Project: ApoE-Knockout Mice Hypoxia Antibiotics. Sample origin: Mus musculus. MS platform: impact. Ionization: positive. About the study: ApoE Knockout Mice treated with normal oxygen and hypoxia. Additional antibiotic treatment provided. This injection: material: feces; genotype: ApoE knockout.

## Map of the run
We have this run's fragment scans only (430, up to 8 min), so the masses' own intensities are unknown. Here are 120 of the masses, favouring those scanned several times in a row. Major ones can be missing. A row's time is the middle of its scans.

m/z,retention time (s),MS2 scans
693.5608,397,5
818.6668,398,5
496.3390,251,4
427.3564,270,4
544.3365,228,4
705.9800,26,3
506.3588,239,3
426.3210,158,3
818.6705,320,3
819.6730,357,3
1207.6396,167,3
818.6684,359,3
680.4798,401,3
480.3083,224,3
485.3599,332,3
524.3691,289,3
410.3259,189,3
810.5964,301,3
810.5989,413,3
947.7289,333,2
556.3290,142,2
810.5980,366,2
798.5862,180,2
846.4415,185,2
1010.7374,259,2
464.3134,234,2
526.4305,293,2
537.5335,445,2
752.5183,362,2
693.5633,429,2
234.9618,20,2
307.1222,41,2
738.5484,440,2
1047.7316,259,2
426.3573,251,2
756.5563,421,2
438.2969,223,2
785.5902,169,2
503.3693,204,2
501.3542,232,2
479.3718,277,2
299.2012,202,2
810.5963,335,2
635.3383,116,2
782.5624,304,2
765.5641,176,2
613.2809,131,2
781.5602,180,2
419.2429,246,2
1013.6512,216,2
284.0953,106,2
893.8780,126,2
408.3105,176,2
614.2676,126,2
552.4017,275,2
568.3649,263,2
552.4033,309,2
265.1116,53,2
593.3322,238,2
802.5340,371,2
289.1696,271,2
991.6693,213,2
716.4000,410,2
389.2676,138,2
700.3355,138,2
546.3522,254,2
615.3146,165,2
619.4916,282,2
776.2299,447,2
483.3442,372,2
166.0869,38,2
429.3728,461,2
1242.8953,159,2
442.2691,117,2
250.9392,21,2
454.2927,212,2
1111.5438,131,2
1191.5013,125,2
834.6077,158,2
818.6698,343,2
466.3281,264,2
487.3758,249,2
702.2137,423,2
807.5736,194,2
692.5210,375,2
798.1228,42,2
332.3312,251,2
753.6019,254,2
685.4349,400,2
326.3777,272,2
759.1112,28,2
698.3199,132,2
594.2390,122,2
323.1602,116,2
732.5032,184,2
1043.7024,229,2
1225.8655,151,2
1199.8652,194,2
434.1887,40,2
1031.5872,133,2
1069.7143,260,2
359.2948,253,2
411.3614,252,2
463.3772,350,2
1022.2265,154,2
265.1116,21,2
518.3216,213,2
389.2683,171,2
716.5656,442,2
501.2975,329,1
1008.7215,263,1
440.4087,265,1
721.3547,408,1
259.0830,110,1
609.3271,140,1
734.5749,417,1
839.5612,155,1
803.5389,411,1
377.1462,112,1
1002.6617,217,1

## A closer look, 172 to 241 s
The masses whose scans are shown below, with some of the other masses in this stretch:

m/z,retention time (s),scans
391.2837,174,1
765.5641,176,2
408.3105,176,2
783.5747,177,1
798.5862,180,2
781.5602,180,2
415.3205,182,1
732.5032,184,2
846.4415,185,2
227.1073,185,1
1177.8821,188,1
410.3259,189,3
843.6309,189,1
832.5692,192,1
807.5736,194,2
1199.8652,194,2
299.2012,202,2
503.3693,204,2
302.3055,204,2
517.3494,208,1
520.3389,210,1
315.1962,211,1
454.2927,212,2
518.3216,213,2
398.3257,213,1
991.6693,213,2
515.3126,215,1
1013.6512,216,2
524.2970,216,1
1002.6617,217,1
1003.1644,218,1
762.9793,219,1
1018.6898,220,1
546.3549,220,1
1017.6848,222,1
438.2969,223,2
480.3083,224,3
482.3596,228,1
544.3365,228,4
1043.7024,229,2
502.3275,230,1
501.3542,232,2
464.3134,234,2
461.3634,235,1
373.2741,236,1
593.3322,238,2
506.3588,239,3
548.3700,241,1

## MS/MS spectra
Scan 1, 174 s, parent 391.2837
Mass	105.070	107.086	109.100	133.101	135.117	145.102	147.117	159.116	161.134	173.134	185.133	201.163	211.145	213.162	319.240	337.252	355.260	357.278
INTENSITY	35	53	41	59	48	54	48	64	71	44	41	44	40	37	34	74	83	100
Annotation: Composition C24H39O4+; not identified further. Possibly formed in the source. Confidence 1.00.
Assigned peaks:
105.070 C8H9+
107.086 C8H11+
109.100 C8H13+
133.101 C10H13+
135.117 C10H15+
145.102 C11H13+
147.117 C11H15+
159.116 C12H15+
161.134 C12H17+
173.134 C13H17+
185.133 C14H17+
201.163 C15H21+ (loss of C9H18O4)
213.162 C16H21+ (loss of C8H18O4)
319.240 C24H31+
337.252 C24H33O+ (loss of 3 H2O)

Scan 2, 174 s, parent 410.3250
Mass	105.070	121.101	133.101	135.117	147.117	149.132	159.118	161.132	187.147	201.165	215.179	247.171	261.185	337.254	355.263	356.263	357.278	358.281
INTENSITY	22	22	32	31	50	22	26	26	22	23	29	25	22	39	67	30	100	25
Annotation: Likely Deoxycholic acid, CC(CCC(=O)O)C1CCC2C3CCC4CC(O)CCC4(C)C3CC(O)C12C or a close isomer (C24H40O4, [M+NH4]+). Confidence 0.88. Class: Steroids and steroid derivatives.
Ranked candidates for C24H40O4 [M+NH4]+:
Deoxycholic acid, CC(CCC(=O)O)C1CCC2C3CCC4CC(O)CCC4(C)C3CC(O)C12C (0.15)
Hyodeoxycholic acid, CC(CCC(=O)O)C1CCC2C3CC(O)C4CC(O)CCC4(C)C3CCC12C (0.11)
ChenoDeoxyCholic acid, CC(CCC(=O)O)C1CCC2C3C(O)CC4CC(O)CCC4(C)C3CCC12C (0.07)
CC1CCC2(C)C(C1)CC(O)C1C3CCC(C(C)CCC(=O)O)C3C(O)CC12 (0.06)
CC(CCC(=O)O)C1CCC2C3CCC4CC(O)CCC4(C)C3C(O)CC12C (0.04)
other (0.57)
Assigned peaks:
105.070 C8H9+
121.101 C9H13+
133.101 C10H13+
135.117 C10H15+
147.117 C11H15+
149.132 C11H17+
159.118 C12H15+
161.132 C12H17+
187.147 C14H19+
201.165 C15H21+
215.179 C16H23+
357.278 C24H37O2+ (loss of 2 H2O + NH3)

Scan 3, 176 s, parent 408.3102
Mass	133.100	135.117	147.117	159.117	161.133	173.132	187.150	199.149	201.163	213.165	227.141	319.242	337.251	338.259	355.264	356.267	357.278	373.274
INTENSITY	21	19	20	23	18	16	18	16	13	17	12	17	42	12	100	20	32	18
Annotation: Tentatively 7alpha-hydroxy-3-oxo-5beta-cholan-24-oate, CC(CCC(=O)O)C1CCC2C3C(O)CC4CC(=O)CCC4(C)C3CCC12C or a related isomer (C24H38O4, [M+NH4]+). Confidence 0.66.
Ranked candidates for C24H38O4 [M+NH4]+:
7alpha-hydroxy-3-oxo-5beta-cholan-24-oate, CC(CCC(=O)O)C1CCC2C3C(O)CC4CC(=O)CCC4(C)C3CCC12C (0.40)
12alpha-hydroxy-3-oxo-5beta-cholan-24-oate, CC(CCC(=O)O)C1CCC2C3CCC4CC(=O)CCC4(C)C3CC(O)C12C (0.24)
3beta-Hydroxy-11-oxo-5beta-cholan-24-oic Acid, CC(CCC(=O)O)C1CCC2C3CCC4CC(O)CCC4(C)C3C(=O)CC12C (0.06)
CC(CCC(=O)O)C1CCC2C3CC(=O)C4CC(O)CCC4(C)C3CCC12C (0.05)
other (0.25)
Assigned peaks:
133.100 C10H13+
135.117 C10H15+
147.117 C11H15+
159.117 C12H15+
161.133 C12H17+
173.132 C13H17+
187.150 C14H19+
199.149 C15H19+
201.163 C15H21+
213.165 C16H21+
319.242 C24H31+
337.251 C24H33O+
355.264 C24H35O2+ (loss of 2 H2O + NH3)
373.274 C24H37O3+ (loss of H2O + NH3)

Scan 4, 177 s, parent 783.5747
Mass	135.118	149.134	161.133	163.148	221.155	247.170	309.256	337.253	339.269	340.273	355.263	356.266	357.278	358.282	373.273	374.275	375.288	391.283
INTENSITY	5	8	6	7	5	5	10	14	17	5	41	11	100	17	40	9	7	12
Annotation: Tentatively CC(CCC(=O)O)C1CCC2C3C(O)CC4CC(OC(=O)CCC(C)C5CCC6C7C(O)CC8CC(O)CCC8(C)C7CC(O)C56C)CCC4(C)C3CCC12C or a related isomer (C48H78O8, [M+H]+). Confidence 0.51.
Ranked candidates for C48H78O8 [M+H]+:
CC(CCC(=O)O)C1CCC2C3C(O)CC4CC(OC(=O)CCC(C)C5CCC6C7C(O)CC8CC(O)CCC8(C)C7CC(O)C56C)CCC4(C)C3CCC12C (0.38)
CC(CCC(=O)OC1CCC2(C)C(C1)CC(O)C1C2CC(O)C2(C)C(C(C)CCC(=O)O)CCC12)C1CCC2C3CCC4CC(O)CCC4(C)C3CC(O)C12C (0.10)
CC(CCC(=O)OC1CCC2(C)C(C1)CC(O)C1C2CC(O)C2(C)C(C(C)CCC(=O)O)CCC12)C1CCC2C3C(O)CC4CC(O)CCC4(C)C3CCC12C (0.07)
other (0.45)
Assigned peaks:
135.118 C10H15+
149.134 C11H17+
161.133 C12H17+
163.148 C12H19+
221.155 C14H21O2+
247.170 C16H23O2+
309.256 C23H33+
337.253 C24H33O+
339.269 C24H35O+
355.263 C24H35O2+
357.278 C24H37O2+
373.273 C24H37O3+
375.288 C24H39O3+
391.283 C24H39O4+

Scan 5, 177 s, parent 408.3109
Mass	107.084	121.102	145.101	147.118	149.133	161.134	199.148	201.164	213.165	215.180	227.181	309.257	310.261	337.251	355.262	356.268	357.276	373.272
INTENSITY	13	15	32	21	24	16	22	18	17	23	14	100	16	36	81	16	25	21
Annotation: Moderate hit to 12-Ketolithocholic acid, CC(CCC(=O)O)C1CCC2C3CCC4CC(O)CCC4(C)C3CC(=O)C12C; C24H38O4 as [M+NH4]+. The formula is firmer than the structure.
Assigned peaks:
107.084 C8H11+
121.102 C9H13+
145.101 C11H13+
147.118 C11H15+
149.133 C11H17+
161.134 C12H17+
199.148 C15H19+
201.164 C15H21+
213.165 C16H21+
215.180 C16H23+ (loss of C8H19NO4)
309.257 C23H33+
337.251 C24H33O+
355.262 C24H35O2+ (loss of 2 H2O + NH3)
373.272 C24H37O3+ (loss of H2O + NH3)

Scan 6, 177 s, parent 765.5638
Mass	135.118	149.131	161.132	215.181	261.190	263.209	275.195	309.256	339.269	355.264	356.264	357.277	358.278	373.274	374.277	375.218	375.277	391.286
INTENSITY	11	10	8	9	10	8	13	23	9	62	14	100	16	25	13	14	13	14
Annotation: Elutes with scan 4, and together they fit one molecule, C48H78O8, as [M+H]+ there and [M+H-H2O]+ here. So this ion is probably C48H77O7+.
Assigned peaks:
135.118 C10H15+
149.131 C11H17+
161.132 C12H17+
215.181 C16H23+
309.256 C23H33+
339.269 C24H35O+
355.264 C24H35O2+
357.277 C24H37O2+
373.274 C24H37O3+
375.218 C22H31O5+
375.277 C20H39O6+
391.286 C24H39O4+

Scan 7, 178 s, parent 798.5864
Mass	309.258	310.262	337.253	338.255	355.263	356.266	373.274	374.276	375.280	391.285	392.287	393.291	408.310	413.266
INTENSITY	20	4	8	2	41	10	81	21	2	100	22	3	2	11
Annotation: Composition C48H80NO8+; not identified further. This ion alone may not settle the call. Confidence 0.97.
Assigned peaks:
309.258 C23H33+
337.253 C24H33O+
355.263 C24H35O2+
373.274 C24H37O3+
391.285 C24H39O4+
413.266 C26H37O4+

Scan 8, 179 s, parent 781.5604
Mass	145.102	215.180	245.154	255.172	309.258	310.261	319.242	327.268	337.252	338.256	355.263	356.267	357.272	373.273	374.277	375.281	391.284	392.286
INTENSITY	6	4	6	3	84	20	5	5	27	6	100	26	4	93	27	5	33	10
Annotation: Elutes with scan 3, and the two masses fit one molecule, C24H38O4, as [M+NH4]+ there and [2M+H]+ here. So this ion is probably C48H77O8+.
Assigned peaks:
145.102 C11H13+
245.154 C16H21O2+
309.258 C23H33+
319.242 C24H31+
327.268 C23H35O+
337.252 C24H33O+
355.263 C24H35O2+
373.273 C24H37O3+
391.284 C24H39O4+

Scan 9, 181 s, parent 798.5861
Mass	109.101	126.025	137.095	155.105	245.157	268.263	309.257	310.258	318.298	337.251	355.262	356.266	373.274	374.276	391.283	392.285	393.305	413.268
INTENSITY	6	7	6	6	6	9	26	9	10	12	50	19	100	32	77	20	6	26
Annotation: Tentative composition C48H80NO8+. This ion alone may not settle the call. Confidence 0.85.
Assigned peaks:
109.101 C8H13+
137.095 C9H13O+
155.105 C9H15O2+
268.263 C17H34NO+
309.257 C23H33+
337.251 C24H33O+
355.262 C24H35O2+
373.274 C24H37O3+
391.283 C24H39O4+
413.268 C26H37O4+

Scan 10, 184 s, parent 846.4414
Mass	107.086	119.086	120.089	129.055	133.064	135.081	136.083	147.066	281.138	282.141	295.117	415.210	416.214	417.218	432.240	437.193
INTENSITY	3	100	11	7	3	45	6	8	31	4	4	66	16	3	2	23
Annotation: Tentative composition C48H64NO12+. This ion alone may not settle the call. Confidence 0.72.
Assigned peaks:
119.086 C9H11+
129.055 C6H9O3+
135.081 C9H11O+
147.066 C6H11O4+
281.138 C15H21O5+
415.210 C24H31O6+

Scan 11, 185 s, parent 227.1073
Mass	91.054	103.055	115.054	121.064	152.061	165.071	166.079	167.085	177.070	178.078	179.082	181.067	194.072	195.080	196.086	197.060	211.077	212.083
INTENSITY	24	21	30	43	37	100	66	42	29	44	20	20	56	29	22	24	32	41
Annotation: Tentatively Pinosylvin methyl ether, COc1cc(O)cc(C=Cc2ccccc2)c1 (C15H14O2, [M+H]+). Confidence 0.62.
Ranked candidates for C15H14O2 [M+H]+:
Pinosylvin methyl ether, COc1cc(O)cc(C=Cc2ccccc2)c1 (0.62)
5-methoxy-2-[(E)-2-phenylethenyl]phenol, COc1ccc(C=Cc2ccccc2)c(O)c1 (0.06)
other (0.32)
Assigned peaks:
91.054 C7H7+ (loss of C8H8O2)
103.055 C8H7+ (loss of C7H8O2)
115.054 C9H7+ (loss of C6H8O2)
121.064 C8H9O+ (loss of C7H6O)
165.071 C13H9+ (loss of C2H6O2)
167.085 C13H11+ (loss of C2H4O2)
177.070 C14H9+
195.080 C14H11O+ (loss of CH4O)
197.060 C13H9O2+ (loss of C2H6)
211.077 C14H11O2+ (loss of CH4)

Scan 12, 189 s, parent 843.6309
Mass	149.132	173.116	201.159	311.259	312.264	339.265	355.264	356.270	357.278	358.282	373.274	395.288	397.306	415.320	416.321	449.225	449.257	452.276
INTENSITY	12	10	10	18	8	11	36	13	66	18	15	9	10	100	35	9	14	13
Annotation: Unassigned.

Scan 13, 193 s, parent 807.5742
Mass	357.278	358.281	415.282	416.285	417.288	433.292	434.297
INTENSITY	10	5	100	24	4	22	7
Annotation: Composition C48H80NaO8+; not identified further. Confidence 0.97.

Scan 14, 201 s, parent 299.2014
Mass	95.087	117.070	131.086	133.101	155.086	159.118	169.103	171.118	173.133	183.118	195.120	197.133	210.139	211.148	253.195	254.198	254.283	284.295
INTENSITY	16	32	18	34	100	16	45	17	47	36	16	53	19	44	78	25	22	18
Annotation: Composition C20H27O2+; not identified further. Confidence 1.00.
Assigned peaks:
117.070 C9H9+ (loss of C11H18O2)
131.086 C10H11+ (loss of C10H16O2)
133.101 C10H13+ (loss of C10H14O2)
155.086 C12H11+ (loss of C8H16O2)
159.118 C12H15+ (loss of C8H12O2)
169.103 C13H13+ (loss of C7H14O2)
171.118 C13H15+ (loss of C7H12O2)
173.133 C13H17+ (loss of C7H10O2)
183.118 C14H15+ (loss of C6H12O2)
197.133 C15H17+ (loss of C5H10O2)
211.148 C16H19+ (loss of C4H8O2)
253.195 C19H25+ (loss of CH2O2)

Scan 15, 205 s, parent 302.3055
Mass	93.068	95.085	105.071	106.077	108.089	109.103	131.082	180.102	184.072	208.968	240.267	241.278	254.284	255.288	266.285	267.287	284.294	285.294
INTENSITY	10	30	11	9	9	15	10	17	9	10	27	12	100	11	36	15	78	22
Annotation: Composition C18H40NO2+; not identified further. Confidence 1.00.
Assigned peaks:
95.085 C7H11+
240.267 C16H34N+ (loss of C2H6O2)
254.284 C17H36N+ (loss of CH4O2)
266.285 C18H36N+ (loss of 2 H2O)
284.294 C18H38NO+ (loss of H2O)

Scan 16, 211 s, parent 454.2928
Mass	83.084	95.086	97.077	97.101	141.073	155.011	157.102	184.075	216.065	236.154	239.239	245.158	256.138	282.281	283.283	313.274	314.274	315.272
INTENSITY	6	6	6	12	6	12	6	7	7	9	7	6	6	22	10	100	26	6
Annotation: Composition C21H45NO7P+; not identified further. Confidence 0.98.
Assigned peaks:
83.084 C6H11+
95.086 C7H11+
97.101 C7H13+
155.011 C3H8O5P+
157.102 C12H13+
239.239 C16H31O+
282.281 C18H36NO+ (loss of C3H9O6P)
313.274 C19H37O3+ (loss of C2H8NO4P)

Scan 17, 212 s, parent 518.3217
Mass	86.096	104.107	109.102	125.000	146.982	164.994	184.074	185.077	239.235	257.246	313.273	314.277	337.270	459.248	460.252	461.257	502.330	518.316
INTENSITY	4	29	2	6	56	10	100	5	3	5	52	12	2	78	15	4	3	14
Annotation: Composition C24H50NNaO7P+; not identified further. Confidence 1.00.
Assigned peaks:
104.107 C5H14NO+
146.982 C2H5NaO4P+
257.246 C16H33O2+
313.273 C19H37O3+
459.248 C21H41NaO7P+ (loss of C3H9N)

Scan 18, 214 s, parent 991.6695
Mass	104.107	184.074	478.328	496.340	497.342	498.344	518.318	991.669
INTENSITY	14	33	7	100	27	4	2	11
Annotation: Composition C48H101N2O14P2+; not identified further. Confidence 0.98.
Assigned peaks:
104.107 C5H14NO+
184.074 C5H15NO4P+
991.669 C48H101N2O14P2+ precursor

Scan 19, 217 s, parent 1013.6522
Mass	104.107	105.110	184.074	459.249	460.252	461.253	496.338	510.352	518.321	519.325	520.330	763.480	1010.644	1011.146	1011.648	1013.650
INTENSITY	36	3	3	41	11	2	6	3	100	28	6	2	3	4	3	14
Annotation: Composition C48H100N2NaO14P2+; not identified further. Confidence 0.99.
Assigned peaks:
104.107 C5H14NO+
1013.650 C48H100N2NaO14P2+ precursor

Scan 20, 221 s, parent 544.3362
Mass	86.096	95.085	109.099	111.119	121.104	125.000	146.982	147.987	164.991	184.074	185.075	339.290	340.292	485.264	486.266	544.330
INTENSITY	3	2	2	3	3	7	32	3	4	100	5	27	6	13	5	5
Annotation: Composition C26H52NNaO7P+; not identified further. Confidence 0.95.
Assigned peaks:
146.982 C2H5NaO4P+
485.264 C23H43NaO7P+ (loss of C3H9N)

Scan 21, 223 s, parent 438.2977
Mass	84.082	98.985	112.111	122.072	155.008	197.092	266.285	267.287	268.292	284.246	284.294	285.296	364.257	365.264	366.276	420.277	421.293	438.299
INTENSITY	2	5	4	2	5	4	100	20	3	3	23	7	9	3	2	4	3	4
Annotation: Ion C21H45NO6P+, likely [M+H]+ of C21H44NO6P; structure open. Confidence 0.94.
Assigned peaks:
98.985 H4O4P+
266.285 C18H36N+ (loss of C3H9O6P)
284.294 C18H38NO+ (loss of C3H7O5P)
438.299 C21H45NO6P+ precursor

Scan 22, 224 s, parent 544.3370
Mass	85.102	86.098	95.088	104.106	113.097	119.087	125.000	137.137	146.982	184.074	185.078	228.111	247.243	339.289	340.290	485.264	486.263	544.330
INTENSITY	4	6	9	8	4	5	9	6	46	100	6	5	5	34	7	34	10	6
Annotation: Composition C26H52NNaO7P+; not identified further. Confidence 0.95.
Assigned peaks:
85.102 C6H13+
86.098 C5H12N+
104.106 C5H14NO+
113.097 C7H13O+
119.087 C9H11+
146.982 C2H5NaO4P+
247.243 C18H31+
485.264 C23H43NaO7P+ (loss of C3H9N)
486.263 C22H42NNaO7P+ (loss of C4H10)

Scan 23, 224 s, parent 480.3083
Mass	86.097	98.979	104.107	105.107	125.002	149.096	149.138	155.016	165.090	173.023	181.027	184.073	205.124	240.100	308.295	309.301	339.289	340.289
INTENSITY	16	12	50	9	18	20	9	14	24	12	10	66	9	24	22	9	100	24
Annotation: Composition C23H47NO7P+; not identified further. Confidence 1.00. Class: Glycerophospholipids.
Assigned peaks:
86.097 C5H12N+
104.107 C5H14NO+
149.096 C10H13O+
165.090 C10H13O2+
184.073 C5H15NO4P+
308.295 C20H38NO+ (loss of C3H9O6P)
339.289 C21H39O3+ (loss of C2H8NO4P)

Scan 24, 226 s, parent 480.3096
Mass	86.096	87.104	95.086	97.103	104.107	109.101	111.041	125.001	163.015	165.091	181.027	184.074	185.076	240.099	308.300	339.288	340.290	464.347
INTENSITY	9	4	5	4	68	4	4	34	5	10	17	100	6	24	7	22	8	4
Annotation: Composition C23H47NO7P+; not identified further. Confidence 1.00.
Assigned peaks:
86.096 C5H12N+
95.086 C7H11+
104.107 C5H14NO+
109.101 C8H13+
125.001 C2H6O4P+
163.015 C5H8O4P+
165.091 C10H13O2+
184.074 C5H15NO4P+
240.099 C8H19NO5P+
339.288 C21H39O3+ (loss of C2H8NO4P)

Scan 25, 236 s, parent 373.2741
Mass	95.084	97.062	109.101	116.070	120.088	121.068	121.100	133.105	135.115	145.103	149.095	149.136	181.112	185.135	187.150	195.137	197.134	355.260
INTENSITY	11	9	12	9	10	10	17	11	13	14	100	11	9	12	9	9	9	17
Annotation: Composition C24H37O3+; not identified further. Confidence 0.95.
Assigned peaks:
95.084 C7H11+
109.101 C8H13+
149.095 C10H13O+
187.150 C14H19+ (loss of C10H18O3)
195.137 C12H19O2+ (loss of C12H18O)
197.134 C15H17+ (loss of C9H20O3)

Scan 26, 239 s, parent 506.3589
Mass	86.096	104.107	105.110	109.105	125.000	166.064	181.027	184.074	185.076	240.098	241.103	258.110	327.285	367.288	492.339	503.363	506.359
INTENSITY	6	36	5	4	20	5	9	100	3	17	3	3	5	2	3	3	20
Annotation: [M+H]+ of LPC O-18:2, C26H52NO6P. Confidence 0.92.
Assigned peaks:
86.096 C5H12N+
104.107 C5H14NO+
125.000 C2H6O4P+
181.027 C5H10O5P+
184.074 C5H15NO4P+
240.098 C8H19NO5P+
506.359 C26H53NO6P+ precursor

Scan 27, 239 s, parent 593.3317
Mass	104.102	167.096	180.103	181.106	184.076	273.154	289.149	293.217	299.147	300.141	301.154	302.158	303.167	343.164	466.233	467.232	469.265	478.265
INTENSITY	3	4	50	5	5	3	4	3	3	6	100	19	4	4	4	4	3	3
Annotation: Ion C33H45N4O6+, likely [M+H]+ of C33H44N4O6; structure open. Confidence 0.94.
Ranked candidates for C33H44N4O6 [M+H]+:
Urobilinogen, CCC1=C(C)C(Cc2[nH]c(Cc3[nH]c(CC4NC(=O)C(C)=C4CC)c(C)c3CCC(=O)O)c(CCC(=O)O)c2C)NC1=O (0.45)
other (0.55)
Assigned peaks:
180.103 C10H14NO2+
184.076 C12H10NO+
301.154 C17H21N2O3+
303.167 C12H23N4O5+
466.233 C26H32N3O5+ (loss of C7H13NO)

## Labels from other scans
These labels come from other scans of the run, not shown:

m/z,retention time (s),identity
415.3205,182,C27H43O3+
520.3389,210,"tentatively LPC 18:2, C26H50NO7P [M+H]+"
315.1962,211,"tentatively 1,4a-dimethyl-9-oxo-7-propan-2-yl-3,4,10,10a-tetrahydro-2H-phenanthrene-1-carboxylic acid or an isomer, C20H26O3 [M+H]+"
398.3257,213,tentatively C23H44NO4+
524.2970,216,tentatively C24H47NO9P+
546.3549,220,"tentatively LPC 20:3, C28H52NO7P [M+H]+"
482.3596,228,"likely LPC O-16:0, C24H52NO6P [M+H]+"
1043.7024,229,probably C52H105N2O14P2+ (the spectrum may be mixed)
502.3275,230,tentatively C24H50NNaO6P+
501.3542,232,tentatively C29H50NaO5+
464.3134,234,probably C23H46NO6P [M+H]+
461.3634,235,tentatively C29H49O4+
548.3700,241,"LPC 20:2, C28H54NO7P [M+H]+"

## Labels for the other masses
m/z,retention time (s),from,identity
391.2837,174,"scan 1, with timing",probably [M+H]+ of the molecule that gives 408.3105 (tentatively 7alpha-hydroxy-3-oxo-5beta-cholan-24-oate or an isomer)
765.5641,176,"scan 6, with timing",probably [M+H-H2O]+ of the molecule that gives 783.5747 (C48H78O8)
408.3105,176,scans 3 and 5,"tentatively 7alpha-hydroxy-3-oxo-5beta-cholan-24-oate or an isomer, C24H38O4 [M+NH4]+"
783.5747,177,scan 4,"tentatively CC(CCC(=O)O)C1CCC2C3C(O)CC4CC(OC(=O)CCC(C)C5CCC6C7C(O)CC8CC(O)CCC8(C)C7CC(O)C56C)CCC4(C)C3CCC12C or an isomer, C48H78O8 [M+H]+"
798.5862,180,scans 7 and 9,probably C48H80NO8+
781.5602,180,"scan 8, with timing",probably [2M+H]+ of the molecule that gives 408.3105 (tentatively 7alpha-hydroxy-3-oxo-5beta-cholan-24-oate or an isomer)
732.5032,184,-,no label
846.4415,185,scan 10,tentatively C48H64NO12+
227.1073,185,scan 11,"tentatively Pinosylvin methyl ether, C15H14O2 [M+H]+"
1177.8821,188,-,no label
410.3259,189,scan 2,"likely Deoxycholic acid or an isomer, C24H40O4 [M+NH4]+"
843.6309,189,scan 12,no label
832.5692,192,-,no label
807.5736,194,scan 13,C48H80NaO8+
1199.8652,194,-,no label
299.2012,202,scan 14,C20H27O2+
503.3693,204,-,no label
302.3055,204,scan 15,C18H40NO2+
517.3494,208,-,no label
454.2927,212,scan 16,C21H45NO7P+
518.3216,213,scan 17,C24H50NNaO7P+
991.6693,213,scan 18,C48H101N2O14P2+
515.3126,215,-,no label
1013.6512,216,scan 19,C48H100N2NaO14P2+
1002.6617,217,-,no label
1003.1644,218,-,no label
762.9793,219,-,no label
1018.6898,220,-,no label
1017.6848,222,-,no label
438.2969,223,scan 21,probably C21H44NO6P [M+H]+
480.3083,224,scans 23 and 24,C23H47NO7P+
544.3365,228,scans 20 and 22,C26H52NNaO7P+
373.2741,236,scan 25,C24H37O3+
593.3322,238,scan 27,probably C33H44N4O6 [M+H]+
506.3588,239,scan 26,"LPC O-18:2, C26H52NO6P [M+H]+"

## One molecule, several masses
- At 176 s, 3 masses probably come from one molecule, tentatively 7alpha-hydroxy-3-oxo-5beta-cholan-24-oate or an isomer (C24H38O4): 408.3105 [M+NH4]+, 391.2837 [M+H]+ and 781.5602 [2M+H]+.
- At 177 s, 2 masses probably come from one molecule, tentatively CC(CCC(=O)O)C1CCC2C3C(O)CC4CC(OC(=O)CCC(C)C5CCC6C7C(O)CC8CC(O)CCC8(C)C7CC(O)C56C)CCC4(C)C3CCC12C or an isomer (C48H78O8): 783.5747 [M+H]+ and 765.5641 [M+H-H2O]+.